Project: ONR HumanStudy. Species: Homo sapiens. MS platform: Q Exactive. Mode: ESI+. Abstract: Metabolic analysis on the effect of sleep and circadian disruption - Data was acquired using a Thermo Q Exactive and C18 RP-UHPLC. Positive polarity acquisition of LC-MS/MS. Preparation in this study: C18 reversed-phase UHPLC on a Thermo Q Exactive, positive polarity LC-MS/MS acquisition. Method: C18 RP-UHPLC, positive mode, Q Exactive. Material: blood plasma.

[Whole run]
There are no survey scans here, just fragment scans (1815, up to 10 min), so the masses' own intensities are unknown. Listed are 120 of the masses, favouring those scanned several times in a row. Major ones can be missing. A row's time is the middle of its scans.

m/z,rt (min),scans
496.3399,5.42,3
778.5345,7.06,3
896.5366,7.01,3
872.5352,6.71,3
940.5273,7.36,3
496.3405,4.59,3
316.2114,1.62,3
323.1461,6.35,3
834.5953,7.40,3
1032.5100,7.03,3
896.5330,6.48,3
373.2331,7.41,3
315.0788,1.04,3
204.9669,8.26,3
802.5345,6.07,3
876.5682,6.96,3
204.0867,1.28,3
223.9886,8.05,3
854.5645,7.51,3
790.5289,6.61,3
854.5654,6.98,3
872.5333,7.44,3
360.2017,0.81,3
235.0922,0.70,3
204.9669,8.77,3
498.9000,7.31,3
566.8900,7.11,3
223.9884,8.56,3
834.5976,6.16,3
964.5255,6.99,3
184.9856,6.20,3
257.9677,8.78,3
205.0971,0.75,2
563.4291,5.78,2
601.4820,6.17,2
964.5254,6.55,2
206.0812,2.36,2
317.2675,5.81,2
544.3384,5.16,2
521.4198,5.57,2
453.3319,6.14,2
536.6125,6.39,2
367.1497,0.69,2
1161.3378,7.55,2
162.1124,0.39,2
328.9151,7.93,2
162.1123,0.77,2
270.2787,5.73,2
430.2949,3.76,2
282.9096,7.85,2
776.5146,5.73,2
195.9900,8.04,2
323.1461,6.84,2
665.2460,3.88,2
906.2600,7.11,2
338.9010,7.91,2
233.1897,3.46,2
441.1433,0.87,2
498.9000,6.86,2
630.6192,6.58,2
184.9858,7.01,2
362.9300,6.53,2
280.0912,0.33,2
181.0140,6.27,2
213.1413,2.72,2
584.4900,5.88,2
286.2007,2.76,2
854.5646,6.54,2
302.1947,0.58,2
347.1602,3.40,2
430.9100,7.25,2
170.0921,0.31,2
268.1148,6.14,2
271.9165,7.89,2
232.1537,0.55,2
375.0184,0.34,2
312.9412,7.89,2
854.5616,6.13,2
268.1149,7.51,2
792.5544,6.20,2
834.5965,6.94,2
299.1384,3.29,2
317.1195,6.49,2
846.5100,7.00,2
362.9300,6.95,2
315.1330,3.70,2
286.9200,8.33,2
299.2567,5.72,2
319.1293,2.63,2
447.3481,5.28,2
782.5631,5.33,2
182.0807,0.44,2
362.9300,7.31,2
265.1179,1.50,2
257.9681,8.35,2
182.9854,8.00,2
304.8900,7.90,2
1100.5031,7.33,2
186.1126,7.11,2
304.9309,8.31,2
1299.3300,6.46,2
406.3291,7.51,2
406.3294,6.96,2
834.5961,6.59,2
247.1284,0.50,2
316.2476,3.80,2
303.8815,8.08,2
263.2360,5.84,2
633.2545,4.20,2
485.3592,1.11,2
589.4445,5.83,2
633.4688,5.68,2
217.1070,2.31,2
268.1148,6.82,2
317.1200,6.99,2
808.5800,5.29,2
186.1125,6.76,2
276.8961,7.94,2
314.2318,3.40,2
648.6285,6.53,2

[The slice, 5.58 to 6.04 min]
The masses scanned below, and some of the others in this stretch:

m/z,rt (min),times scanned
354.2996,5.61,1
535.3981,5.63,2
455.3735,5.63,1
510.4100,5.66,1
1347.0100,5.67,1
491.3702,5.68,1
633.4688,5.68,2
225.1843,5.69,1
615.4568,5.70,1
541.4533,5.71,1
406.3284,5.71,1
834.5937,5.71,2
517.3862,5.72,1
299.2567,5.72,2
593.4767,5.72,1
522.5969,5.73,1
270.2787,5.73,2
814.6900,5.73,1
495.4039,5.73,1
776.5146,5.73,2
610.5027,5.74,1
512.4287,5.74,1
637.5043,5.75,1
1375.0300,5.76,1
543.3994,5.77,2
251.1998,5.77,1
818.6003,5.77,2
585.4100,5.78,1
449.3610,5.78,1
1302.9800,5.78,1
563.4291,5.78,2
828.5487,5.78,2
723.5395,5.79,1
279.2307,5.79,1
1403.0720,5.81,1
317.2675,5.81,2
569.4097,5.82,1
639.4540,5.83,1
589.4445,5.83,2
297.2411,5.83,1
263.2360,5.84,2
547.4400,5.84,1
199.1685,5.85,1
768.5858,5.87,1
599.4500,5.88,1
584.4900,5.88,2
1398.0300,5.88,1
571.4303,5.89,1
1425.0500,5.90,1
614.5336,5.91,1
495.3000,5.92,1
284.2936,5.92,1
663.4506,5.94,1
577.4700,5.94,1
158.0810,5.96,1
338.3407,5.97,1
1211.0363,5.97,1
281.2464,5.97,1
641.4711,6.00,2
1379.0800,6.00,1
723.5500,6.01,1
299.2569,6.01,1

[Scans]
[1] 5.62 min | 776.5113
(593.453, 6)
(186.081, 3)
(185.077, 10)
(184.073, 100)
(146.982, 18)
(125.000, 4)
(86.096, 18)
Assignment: Tentative composition C40H75NO11P+. (p = 0.64).
Chance of each structure for C40H74NO11P [M+H]+:
CCCCCCCCCCCCCC(=O)OCC(COP(=O)([O-])OCC[N+](C)(C)C)OC(=O)CC=CCC1C(O)CC(O)C1C=CC(O)CCCCC 6%
CCCCCCCCCCCCCC(=O)OC(COC(=O)CC=CCC1C(O)CC(O)C1C=CC(O)CCCCC)COP(=O)([O-])OCC[N+](C)(C)C 5%
not listed 89%
Fragment ions:
184.073 C5H15NO4P+
125.000 C2H6O4P+
86.096 C5H12N+

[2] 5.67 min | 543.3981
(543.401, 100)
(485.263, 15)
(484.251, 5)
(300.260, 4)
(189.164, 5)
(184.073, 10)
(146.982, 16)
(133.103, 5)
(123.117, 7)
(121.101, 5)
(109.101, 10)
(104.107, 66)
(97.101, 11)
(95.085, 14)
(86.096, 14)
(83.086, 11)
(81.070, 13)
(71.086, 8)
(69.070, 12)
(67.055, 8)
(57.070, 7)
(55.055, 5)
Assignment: Tentative composition C29H55N2O7+. The call may need more than this one scan. (p = 0.61).
Fragment ions:
543.401 C29H55N2O7+ (precursor)
189.164 C14H21+
123.117 C9H15+
121.101 C9H13+
109.101 C8H13+
104.107 C5H14NO+
97.101 C7H13+
95.085 C7H11+
86.096 C5H12N+
83.086 C6H11+
81.070 C6H9+
71.086 C5H11+
69.070 C5H9+
67.055 C5H7+
57.070 C4H9+
55.055 C4H7+

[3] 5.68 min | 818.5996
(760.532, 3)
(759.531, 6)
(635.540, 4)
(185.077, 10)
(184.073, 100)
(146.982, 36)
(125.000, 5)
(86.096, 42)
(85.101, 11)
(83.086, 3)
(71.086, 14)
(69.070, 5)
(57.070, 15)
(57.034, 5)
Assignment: Tentative composition C48H85NO7P+. A better scan would help confirm this. (p = 0.76).
Fragment ions:
759.531 C45H76O7P+
184.073 C5H15NO4P+
125.000 C2H6O4P+
86.096 C5H12N+
85.101 C6H13+
71.086 C5H11+
69.070 C5H9+
57.070 C4H9+
57.034 C3H5O+

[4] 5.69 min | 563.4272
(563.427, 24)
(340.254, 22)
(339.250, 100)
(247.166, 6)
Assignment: Tentative composition C32H60NaO6+. (p = 0.59).
Fragment ions:
563.427 C32H60NaO6+ (precursor)
339.250 C18H36NaO4+
247.166 C14H24NaO2+

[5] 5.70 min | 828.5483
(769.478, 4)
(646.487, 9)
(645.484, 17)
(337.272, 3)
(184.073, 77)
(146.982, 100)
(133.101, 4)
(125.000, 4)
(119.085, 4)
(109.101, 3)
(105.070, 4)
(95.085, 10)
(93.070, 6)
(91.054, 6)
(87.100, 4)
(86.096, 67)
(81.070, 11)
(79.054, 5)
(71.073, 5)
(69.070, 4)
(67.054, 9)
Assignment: C46H80NNaO8P+; most likely C46H80NO8P as [M+Na]+. No structure assigned. (p = 0.84). Class: Glycerophospholipids.
Fragment ions:
146.982 C2H5NaO4P+
119.085 C9H11+
95.085 C7H11+
93.070 C7H9+
91.054 C7H7+
86.096 C5H12N+
81.070 C6H9+
79.054 C6H7+
67.054 C5H7+

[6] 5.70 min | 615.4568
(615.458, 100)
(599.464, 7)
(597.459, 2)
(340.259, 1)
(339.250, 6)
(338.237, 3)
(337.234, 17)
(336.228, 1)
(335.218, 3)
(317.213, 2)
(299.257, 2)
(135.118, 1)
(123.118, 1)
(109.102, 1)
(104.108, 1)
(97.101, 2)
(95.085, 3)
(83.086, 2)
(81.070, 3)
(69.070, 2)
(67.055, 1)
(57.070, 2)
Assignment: Formula candidates: C33H63N2O8+, score 0.12. Low-mass fragments fit 109.102 C8H13+, 104.108 C5H14NO+, 97.101 C7H13+, 95.085 C7H11+, 83.086 C6H11+, 81.070 C6H9+, 69.070 C5H9+, 67.055 C5H7+, 57.070 C4H9+.

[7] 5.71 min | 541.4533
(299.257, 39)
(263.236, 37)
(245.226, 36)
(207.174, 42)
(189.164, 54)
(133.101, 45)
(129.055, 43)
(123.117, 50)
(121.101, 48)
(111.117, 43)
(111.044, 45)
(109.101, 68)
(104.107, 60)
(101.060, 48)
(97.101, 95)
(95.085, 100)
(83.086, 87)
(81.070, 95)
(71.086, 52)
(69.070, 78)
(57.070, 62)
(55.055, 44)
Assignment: Low-mass fragments fit 133.101 C10H13+, 123.117 C9H15+, 121.101 C9H13+, 111.117 C8H15+, 109.101 C8H13+, 104.107 C5H14NO+, 97.101 C7H13+, 95.085 C7H11+, 83.086 C6H11+, 81.070 C6H9+, 71.086 C5H11+, 69.070 C5H9+, 57.070 C4H9+, 55.055 C4H7+. Commonly read as 104.107 (choline), though other structures fit.

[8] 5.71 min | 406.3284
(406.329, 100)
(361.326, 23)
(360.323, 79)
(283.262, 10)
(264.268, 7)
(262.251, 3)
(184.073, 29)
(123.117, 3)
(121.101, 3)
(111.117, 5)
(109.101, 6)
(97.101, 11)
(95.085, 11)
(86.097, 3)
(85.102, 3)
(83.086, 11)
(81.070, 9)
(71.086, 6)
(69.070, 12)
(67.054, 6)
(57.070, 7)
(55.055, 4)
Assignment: Mass differences fit CH2O2 to 360.323. Low-mass fragments fit 111.117 C8H15+, 109.101 C8H13+, 97.101 C7H13+, 95.085 C7H11+, 83.086 C6H11+, 81.070 C6H9+, 71.086 C5H11+, 69.070 C5H9+, 67.054 C5H7+, 57.070 C4H9+, 55.055 C4H7+.

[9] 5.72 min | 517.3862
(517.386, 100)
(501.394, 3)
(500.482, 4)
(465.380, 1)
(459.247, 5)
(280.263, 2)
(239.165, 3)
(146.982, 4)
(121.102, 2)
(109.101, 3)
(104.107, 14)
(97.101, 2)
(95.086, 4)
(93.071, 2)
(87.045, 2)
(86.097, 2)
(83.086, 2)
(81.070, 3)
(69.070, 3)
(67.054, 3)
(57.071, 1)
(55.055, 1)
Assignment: Low-mass fragments fit 109.101 C8H13+, 104.107 C5H14NO+, 97.101 C7H13+, 95.086 C7H11+, 93.071 C7H9+, 87.045 C4H7O2+, 86.097 C5H12N+, 83.086 C6H11+, 81.070 C6H9+, 69.070 C5H9+, 67.054 C5H7+, 57.071 C4H9+, 55.055 C4H7+. Commonly read as 104.107 (choline), though other structures fit.

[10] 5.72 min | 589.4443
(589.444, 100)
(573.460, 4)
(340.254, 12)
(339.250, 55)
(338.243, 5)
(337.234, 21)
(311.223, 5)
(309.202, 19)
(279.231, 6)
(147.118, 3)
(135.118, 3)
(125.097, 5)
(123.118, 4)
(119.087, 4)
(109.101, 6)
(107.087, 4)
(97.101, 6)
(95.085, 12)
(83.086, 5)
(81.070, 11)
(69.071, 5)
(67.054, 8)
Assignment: Low-mass fragments fit 109.101 C8H13+, 107.087 C8H11+, 97.101 C7H13+, 95.085 C7H11+, 83.086 C6H11+, 81.070 C6H9+, 69.071 C5H9+, 67.054 C5H7+.

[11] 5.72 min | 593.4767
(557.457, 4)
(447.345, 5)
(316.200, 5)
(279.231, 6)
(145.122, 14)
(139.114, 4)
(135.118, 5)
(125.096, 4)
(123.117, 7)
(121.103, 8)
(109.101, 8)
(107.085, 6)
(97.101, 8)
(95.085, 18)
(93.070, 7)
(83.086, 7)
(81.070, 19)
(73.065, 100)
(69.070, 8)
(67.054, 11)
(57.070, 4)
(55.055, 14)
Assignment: Tentative composition C36H65O6+. A better scan would help confirm this. (p = 0.73).
Fragment ions:
447.345 C28H47O4+
279.231 C18H31O2+
145.122 C8H17O2+
123.117 C9H15+
109.101 C8H13+
107.085 C8H11+
97.101 C7H13+
95.085 C7H11+
93.070 C7H9+
83.086 C6H11+
81.070 C6H9+
73.065 C4H9O+
69.070 C5H9+
67.054 C5H7+
55.055 C4H7+

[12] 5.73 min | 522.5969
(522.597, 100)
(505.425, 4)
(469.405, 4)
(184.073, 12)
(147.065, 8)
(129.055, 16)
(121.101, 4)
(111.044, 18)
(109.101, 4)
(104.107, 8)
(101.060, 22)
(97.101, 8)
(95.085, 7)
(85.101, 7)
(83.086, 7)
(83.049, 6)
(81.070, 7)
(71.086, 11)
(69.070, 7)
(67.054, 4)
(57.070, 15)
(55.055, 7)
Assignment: Low-mass fragments fit 121.101 C9H13+, 109.101 C8H13+, 104.107 C5H14NO+, 97.101 C7H13+, 95.085 C7H11+, 85.101 C6H13+, 83.086 C6H11+, 81.070 C6H9+, 71.086 C5H11+, 69.070 C5H9+, 67.054 C5H7+, 57.070 C4H9+, 55.055 C4H7+. Commonly read as 104.107 (choline), though other structures fit.

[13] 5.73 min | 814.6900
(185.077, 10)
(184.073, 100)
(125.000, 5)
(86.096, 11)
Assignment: [M+H]+ of SM 42:2;O2, C47H93N2O6P. What was isolated is the M+1 isotope of that ion. (p = 0.92)

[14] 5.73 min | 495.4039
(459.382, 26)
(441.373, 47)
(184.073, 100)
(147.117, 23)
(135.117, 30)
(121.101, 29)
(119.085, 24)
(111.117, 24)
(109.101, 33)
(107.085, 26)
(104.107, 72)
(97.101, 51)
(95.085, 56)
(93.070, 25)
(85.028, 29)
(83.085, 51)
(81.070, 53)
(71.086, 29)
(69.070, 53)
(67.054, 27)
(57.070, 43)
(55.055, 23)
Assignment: Mass differences fit 2 H2O to 459.382, 3 H2O to 441.373. Low-mass fragments fit 147.117 C11H15+, 135.117 C10H15+, 121.101 C9H13+, 119.085 C9H11+, 111.117 C8H15+, 109.101 C8H13+, 107.085 C8H11+, 104.107 C5H14NO+, 97.101 C7H13+, 95.085 C7H11+, 93.070 C7H9+, 85.028 C4H5O2+, 83.085 C6H11+, 81.070 C6H9+, 71.086 C5H11+, 69.070 C5H9+, 67.054 C5H7+, 57.070 C4H9+, 55.055 C4H7+. Commonly read as 104.107 (choline), though other structures fit.

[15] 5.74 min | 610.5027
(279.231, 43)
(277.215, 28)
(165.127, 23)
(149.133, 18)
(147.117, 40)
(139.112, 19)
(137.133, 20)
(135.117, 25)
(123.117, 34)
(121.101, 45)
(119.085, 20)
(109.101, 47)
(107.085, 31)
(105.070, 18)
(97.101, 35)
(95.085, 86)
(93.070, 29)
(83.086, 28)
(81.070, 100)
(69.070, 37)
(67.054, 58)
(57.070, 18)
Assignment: A weak lead: FA 36:4;O4, C36H64O6, [M+NH4]+. (p = 0.52).
Fragment ions:
279.231 C18H31O2+
277.215 C18H29O2+
165.127 C11H17O+
149.133 C11H17+
147.117 C11H15+
139.112 C9H15O+
137.133 C10H17+
135.117 C10H15+
123.117 C9H15+
121.101 C9H13+
119.085 C9H11+
109.101 C8H13+
107.085 C8H11+
105.070 C8H9+
97.101 C7H13+
95.085 C7H11+
93.070 C7H9+
83.086 C6H11+
81.070 C6H9+
69.070 C5H9+
67.054 C5H7+
57.070 C4H9+

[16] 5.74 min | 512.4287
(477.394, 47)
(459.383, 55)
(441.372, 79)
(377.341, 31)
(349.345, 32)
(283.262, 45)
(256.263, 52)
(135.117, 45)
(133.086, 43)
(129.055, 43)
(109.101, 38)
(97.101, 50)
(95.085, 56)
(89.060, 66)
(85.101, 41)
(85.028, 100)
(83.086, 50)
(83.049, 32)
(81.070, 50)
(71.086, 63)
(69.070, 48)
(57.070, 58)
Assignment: Low-mass fragments fit 135.117 C10H15+, 109.101 C8H13+, 97.101 C7H13+, 95.085 C7H11+, 89.060 C4H9O2+, 85.101 C6H13+, 85.028 C4H5O2+, 83.086 C6H11+, 81.070 C6H9+, 71.086 C5H11+, 69.070 C5H9+, 57.070 C4H9+. Commonly read as 89.060 (polyethylene glycol unit), though other structures fit.

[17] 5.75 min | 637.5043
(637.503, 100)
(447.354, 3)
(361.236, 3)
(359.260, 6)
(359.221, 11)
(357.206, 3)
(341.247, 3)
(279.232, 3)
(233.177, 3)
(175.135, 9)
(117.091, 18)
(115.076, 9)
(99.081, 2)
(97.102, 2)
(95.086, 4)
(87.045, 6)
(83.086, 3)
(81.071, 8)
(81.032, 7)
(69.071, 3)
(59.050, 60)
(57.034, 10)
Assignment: Low-mass fragments fit 95.086 C7H11+, 87.045 C4H7O2+, 81.071 C6H9+, 69.071 C5H9+, 59.050 C3H7O+, 57.034 C3H5O+.

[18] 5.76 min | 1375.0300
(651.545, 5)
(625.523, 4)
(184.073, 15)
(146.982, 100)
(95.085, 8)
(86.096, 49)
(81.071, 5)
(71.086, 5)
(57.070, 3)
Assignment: Low-mass fragments fit 95.085 C7H11+, 86.096 C5H12N+.

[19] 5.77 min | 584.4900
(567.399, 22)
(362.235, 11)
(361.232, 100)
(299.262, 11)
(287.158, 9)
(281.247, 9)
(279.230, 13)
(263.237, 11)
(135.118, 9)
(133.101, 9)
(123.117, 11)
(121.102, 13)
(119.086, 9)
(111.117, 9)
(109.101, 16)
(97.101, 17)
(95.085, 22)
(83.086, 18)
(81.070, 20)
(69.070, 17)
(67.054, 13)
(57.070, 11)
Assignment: Low-mass fragments fit 133.101 C10H13+, 123.117 C9H15+, 119.086 C9H11+, 111.117 C8H15+, 109.101 C8H13+, 97.101 C7H13+, 95.085 C7H11+, 83.086 C6H11+, 81.070 C6H9+, 69.070 C5H9+, 67.054 C5H7+, 57.070 C4H9+.

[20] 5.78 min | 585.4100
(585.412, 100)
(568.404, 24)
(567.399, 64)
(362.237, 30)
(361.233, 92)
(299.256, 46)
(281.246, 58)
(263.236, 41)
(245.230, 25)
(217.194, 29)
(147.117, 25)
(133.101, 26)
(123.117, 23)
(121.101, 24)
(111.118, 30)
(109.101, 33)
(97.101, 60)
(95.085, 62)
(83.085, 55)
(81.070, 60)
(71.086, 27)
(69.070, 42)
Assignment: Formula candidates: C31H57N2O8+, score 0.70; C35H57N2O3S+, score 0.20; C33H62O4PS+, score 0.09. If right, neutral C31H56N2O8, [M+H]+. Assuming C31H57N2O8+: peaks explained: 567.399 C31H55N2O7+, 361.233 C17H33N2O6+, 299.256 C18H35O3+, 281.246 C18H33O2+, 263.236 C18H31O+, 217.194 C16H25+, 147.117 C11H15+, 133.101 C10H13+, 123.117 C9H15+, 121.101 C9H13+, 109.101 C8H13+, 97.101 C7H13+, 95.085 C7H11+, 83.085 C6H11+, 81.070 C6H9+, 71.086 C5H11+, 69.070 C5H9+. Mass differences fit H2O to 567.399.

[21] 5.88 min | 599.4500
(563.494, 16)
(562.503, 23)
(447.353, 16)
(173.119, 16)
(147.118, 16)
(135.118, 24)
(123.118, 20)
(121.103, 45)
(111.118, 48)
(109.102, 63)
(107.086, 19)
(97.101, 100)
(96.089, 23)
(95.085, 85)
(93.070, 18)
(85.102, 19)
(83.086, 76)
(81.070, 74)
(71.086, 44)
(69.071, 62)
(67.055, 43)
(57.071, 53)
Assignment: Tentatively CC(O)CCCCCCCCCCCCCCCCCCCCCC(O)CCOC1OC(CO)C(O)C(O)C1O or a related isomer (C32H64O8, [M+Na]+). This ion alone may not settle the call. (p = 0.50).
Fragment ions:
123.118 C9H15+
107.086 C8H11+
97.101 C7H13+
95.085 C7H11+
93.070 C7H9+
85.102 C6H13+
83.086 C6H11+
81.070 C6H9+
71.086 C5H11+
69.071 C5H9+
67.055 C5H7+
57.071 C4H9+

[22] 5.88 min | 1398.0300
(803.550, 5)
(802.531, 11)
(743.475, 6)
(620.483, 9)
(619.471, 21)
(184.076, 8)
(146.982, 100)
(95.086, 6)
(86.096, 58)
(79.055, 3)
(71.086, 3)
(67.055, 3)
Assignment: Low-mass fragments fit 95.086 C7H11+, 86.096 C5H12N+.

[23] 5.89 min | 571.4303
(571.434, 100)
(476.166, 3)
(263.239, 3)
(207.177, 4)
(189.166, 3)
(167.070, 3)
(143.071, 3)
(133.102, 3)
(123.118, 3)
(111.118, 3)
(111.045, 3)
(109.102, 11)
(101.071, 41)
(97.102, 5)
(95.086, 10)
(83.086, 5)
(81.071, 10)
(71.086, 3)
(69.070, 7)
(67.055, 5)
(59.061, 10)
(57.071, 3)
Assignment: Low-mass fragments fit 123.118 C9H15+, 101.071 C4H9N2O+, 97.102 C7H13+, 95.086 C7H11+, 83.086 C6H11+, 81.071 C6H9+, 71.086 C5H11+, 69.070 C5H9+, 67.055 C5H7+, 59.061 C2H7N2+, 57.071 C4H9+.

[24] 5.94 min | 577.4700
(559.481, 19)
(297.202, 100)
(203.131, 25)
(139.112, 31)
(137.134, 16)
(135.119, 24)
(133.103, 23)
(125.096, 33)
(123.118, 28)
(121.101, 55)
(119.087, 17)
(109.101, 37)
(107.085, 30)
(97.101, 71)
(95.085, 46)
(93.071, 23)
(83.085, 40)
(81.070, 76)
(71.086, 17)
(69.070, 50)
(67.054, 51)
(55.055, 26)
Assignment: Appears at about the same time as scan 21, and the two masses fit one molecule, C32H64O8, as [M+Na]+ there and [M+H]+ here. That would make the ion C32H65O8+.
Fragment ions:
139.112 C9H15O+
125.096 C8H13O+
121.101 C9H13+
109.101 C8H13+
107.085 C8H11+
97.101 C7H13+
95.085 C7H11+
93.071 C7H9+
83.085 C6H11+
81.070 C6H9+
71.086 C5H11+
69.070 C5H9+
67.054 C5H7+
55.055 C4H7+

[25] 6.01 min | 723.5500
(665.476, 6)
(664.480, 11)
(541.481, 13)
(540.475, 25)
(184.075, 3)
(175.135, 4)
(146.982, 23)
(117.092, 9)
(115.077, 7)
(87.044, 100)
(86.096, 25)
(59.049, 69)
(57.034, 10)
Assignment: Formula candidates: C41H75N2O8+, score 0.17. Low-mass fragments fit 87.044 C4H7O2+, 86.096 C5H12N+, 59.049 C3H7O+, 57.034 C3H5O+.

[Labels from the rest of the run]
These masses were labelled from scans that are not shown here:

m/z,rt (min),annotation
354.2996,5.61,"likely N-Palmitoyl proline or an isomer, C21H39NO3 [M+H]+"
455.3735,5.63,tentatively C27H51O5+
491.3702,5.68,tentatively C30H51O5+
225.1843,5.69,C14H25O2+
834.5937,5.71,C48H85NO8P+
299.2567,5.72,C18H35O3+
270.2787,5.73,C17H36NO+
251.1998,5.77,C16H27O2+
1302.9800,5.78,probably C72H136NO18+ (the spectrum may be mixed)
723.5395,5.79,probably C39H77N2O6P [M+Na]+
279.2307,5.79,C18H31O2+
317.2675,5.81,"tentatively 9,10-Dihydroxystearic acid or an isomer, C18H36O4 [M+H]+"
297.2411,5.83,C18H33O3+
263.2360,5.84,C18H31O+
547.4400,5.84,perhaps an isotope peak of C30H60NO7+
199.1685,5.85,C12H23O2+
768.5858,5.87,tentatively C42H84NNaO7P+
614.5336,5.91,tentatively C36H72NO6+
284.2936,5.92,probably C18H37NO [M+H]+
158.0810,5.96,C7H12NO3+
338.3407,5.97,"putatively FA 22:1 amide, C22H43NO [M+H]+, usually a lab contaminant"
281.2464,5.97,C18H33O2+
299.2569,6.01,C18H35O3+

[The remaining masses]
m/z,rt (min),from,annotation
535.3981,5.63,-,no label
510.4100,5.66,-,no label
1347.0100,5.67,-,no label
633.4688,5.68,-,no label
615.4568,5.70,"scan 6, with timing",probably [M+Na]+ of the molecule that gives 610.5027 (tentatively FA 36:4;O4)
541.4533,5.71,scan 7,no label
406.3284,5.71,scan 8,no label
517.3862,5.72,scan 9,no label
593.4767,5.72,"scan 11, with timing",probably [M+H]+ of the molecule that gives 610.5027 (tentatively FA 36:4;O4)
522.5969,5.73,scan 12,no label
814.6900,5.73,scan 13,perhaps an isotope peak of C47H94N2O6P+
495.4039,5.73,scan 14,no label
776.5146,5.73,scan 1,tentatively C40H75NO11P+
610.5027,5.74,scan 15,"tentatively FA 36:4;O4, C36H64O6 [M+NH4]+"
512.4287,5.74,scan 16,no label
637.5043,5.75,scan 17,no label
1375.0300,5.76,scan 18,no label
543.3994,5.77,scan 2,tentatively C29H55N2O7+
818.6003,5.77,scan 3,tentatively C48H85NO7P+
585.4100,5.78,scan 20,no label
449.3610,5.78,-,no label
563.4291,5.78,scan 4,tentatively C32H60NaO6+
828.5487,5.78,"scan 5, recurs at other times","probably C46H80NO8P [M+Na]+ (perhaps background, or a peak's tail)"
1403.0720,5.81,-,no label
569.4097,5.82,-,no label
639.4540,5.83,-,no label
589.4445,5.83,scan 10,no label
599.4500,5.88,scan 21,"tentatively CC(O)CCCCCCCCCCCCCCCCCCCCCC(O)CCOC1OC(CO)C(O)C(O)C1O or an isomer, C32H64O8 [M+Na]+"
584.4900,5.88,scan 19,no label
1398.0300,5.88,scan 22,no label
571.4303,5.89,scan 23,no label
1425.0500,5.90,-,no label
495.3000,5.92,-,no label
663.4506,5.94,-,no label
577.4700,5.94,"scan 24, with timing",probably [M+H]+ of the molecule that gives 599.4500 (C32H64O8)
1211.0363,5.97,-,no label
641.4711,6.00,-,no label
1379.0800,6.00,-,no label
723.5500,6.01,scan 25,no label

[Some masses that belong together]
- At 5.74 min, 3 masses probably come from one molecule, tentatively FA 36:4;O4 (C36H64O6): 610.5027 [M+NH4]+, 593.4767 [M+H]+ and 615.4568 [M+Na]+.
- At 5.88 min, 2 masses probably come from one molecule, tentatively CC(O)CCCCCCCCCCCCCCCCCCCCCC(O)CCOC1OC(CO)C(O)C(O)C1O or an isomer (C32H64O8): 599.4500 [M+Na]+ and 577.4700 [M+H]+.